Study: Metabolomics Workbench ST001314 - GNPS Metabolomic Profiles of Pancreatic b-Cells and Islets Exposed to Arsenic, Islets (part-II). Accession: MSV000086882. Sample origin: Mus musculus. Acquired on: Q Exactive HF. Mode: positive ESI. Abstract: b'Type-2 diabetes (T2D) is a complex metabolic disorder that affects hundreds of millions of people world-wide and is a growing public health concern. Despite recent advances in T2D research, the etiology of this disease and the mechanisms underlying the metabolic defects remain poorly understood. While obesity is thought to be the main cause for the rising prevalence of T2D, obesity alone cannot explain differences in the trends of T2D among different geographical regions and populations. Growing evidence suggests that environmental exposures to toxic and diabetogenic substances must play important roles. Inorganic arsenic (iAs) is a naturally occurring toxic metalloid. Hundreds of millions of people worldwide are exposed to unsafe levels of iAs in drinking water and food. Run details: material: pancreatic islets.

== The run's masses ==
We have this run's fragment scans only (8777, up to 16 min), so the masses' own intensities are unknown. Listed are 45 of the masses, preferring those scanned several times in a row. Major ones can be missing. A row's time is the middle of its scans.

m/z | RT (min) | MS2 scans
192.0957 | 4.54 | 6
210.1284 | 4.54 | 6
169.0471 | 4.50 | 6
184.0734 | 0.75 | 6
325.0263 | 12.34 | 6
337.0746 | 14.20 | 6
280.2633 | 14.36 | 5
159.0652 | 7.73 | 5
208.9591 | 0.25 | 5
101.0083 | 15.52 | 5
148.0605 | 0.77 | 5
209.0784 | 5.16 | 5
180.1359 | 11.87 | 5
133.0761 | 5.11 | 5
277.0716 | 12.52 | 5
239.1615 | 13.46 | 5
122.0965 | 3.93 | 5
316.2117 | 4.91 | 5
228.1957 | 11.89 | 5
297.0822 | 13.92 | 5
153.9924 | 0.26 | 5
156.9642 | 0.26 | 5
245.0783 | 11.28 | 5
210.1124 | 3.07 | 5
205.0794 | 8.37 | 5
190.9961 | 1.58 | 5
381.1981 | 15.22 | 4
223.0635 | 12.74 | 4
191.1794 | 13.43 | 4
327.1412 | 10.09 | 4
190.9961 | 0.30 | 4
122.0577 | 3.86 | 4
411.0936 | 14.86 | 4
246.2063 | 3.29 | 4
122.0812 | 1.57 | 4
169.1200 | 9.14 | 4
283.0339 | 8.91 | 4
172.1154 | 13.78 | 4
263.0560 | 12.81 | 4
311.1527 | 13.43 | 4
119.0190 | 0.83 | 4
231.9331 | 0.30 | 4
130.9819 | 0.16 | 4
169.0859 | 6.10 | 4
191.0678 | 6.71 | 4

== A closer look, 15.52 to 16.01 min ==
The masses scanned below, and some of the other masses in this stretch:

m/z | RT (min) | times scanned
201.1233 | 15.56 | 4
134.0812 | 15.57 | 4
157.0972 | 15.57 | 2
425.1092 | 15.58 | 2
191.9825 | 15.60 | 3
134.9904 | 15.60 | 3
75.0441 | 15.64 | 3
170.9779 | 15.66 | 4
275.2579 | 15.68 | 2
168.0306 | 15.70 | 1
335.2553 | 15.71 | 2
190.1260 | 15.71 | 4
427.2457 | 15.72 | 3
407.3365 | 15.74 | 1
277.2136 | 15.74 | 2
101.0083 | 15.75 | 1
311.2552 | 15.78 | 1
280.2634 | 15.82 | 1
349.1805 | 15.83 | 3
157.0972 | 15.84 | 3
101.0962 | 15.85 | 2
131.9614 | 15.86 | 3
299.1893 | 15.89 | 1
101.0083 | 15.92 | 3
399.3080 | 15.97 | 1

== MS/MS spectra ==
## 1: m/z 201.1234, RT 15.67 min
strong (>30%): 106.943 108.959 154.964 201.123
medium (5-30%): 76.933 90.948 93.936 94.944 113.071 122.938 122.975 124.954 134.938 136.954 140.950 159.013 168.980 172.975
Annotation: Reads as inorganic or metal-containing ion.

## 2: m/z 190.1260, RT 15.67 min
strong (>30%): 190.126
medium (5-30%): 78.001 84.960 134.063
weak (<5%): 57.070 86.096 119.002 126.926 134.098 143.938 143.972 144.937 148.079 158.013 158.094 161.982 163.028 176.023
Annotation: Tentative composition C9H20NOS+.
Assigned peaks: m/z 57.070 C4H9+ | m/z 78.001 CH4NOS+ | m/z 86.096 C5H12N+ | m/z 134.063 C5H12NOS+ | m/z 148.079 C6H14NOS+ | m/z 190.126 C9H20NOS+ (precursor)

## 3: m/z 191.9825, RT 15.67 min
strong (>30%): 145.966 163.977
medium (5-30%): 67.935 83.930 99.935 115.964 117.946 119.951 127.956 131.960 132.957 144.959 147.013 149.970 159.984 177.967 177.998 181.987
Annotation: Reads as inorganic or metal-containing ion.

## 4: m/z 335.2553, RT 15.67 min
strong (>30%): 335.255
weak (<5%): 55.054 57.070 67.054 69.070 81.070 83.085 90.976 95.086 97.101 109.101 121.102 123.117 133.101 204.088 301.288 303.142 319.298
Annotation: No confident match or formula.

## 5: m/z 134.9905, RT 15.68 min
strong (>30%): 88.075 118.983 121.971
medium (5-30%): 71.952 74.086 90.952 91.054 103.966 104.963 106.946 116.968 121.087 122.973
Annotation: Reads as inorganic or metal-containing ion.

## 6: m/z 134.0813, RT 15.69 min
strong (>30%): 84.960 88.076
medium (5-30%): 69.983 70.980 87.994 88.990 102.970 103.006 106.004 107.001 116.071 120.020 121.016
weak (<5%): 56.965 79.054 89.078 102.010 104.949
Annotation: Likely formula C5H11NO3 ([M+H]+, ion C5H12NO3+). Some main peaks are unassigned, so the spectrum may be mixed.

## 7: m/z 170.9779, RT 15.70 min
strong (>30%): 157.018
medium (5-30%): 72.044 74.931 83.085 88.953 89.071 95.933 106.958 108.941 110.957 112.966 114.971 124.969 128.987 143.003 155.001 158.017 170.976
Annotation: Mass differences fit C2H4O2 to 110.957.

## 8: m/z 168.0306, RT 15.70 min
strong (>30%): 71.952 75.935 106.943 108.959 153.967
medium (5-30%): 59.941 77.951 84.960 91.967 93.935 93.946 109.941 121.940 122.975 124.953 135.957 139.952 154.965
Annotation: Reads as inorganic or metal-containing ion.

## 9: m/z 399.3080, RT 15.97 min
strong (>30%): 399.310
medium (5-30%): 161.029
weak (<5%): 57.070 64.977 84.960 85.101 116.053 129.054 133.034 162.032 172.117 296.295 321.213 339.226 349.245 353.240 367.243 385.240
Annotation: No confident match or formula.

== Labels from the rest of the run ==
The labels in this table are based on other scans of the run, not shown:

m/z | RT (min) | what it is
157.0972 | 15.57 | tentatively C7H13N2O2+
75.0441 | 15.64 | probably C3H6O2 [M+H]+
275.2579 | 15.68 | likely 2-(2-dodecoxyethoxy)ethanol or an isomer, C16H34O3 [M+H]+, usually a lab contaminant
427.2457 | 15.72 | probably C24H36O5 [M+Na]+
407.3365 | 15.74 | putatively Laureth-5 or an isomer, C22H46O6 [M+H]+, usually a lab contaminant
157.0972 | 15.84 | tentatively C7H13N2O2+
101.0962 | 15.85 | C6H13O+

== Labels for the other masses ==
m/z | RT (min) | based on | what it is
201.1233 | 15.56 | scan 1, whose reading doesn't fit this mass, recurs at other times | no label (perhaps background, or a peak's tail)
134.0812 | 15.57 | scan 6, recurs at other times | probably C5H11NO3 [M+H]+ (the spectrum may be mixed) (perhaps background, or a peak's tail)
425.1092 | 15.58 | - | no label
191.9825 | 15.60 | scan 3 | probably an inorganic or metal-containing ion
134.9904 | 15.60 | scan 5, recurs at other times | probably an inorganic or metal-containing ion (perhaps background, or a peak's tail)
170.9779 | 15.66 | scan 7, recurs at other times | no label (perhaps background, or a peak's tail)
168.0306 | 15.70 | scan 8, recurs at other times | probably an inorganic or metal-containing ion (perhaps background, or a peak's tail)
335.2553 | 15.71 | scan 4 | no label
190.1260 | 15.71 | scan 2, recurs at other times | tentatively C9H20NOS+ (perhaps background, or a peak's tail)
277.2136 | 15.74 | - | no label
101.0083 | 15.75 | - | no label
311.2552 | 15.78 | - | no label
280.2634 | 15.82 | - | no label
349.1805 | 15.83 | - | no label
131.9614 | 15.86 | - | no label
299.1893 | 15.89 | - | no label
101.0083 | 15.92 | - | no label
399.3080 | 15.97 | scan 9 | no label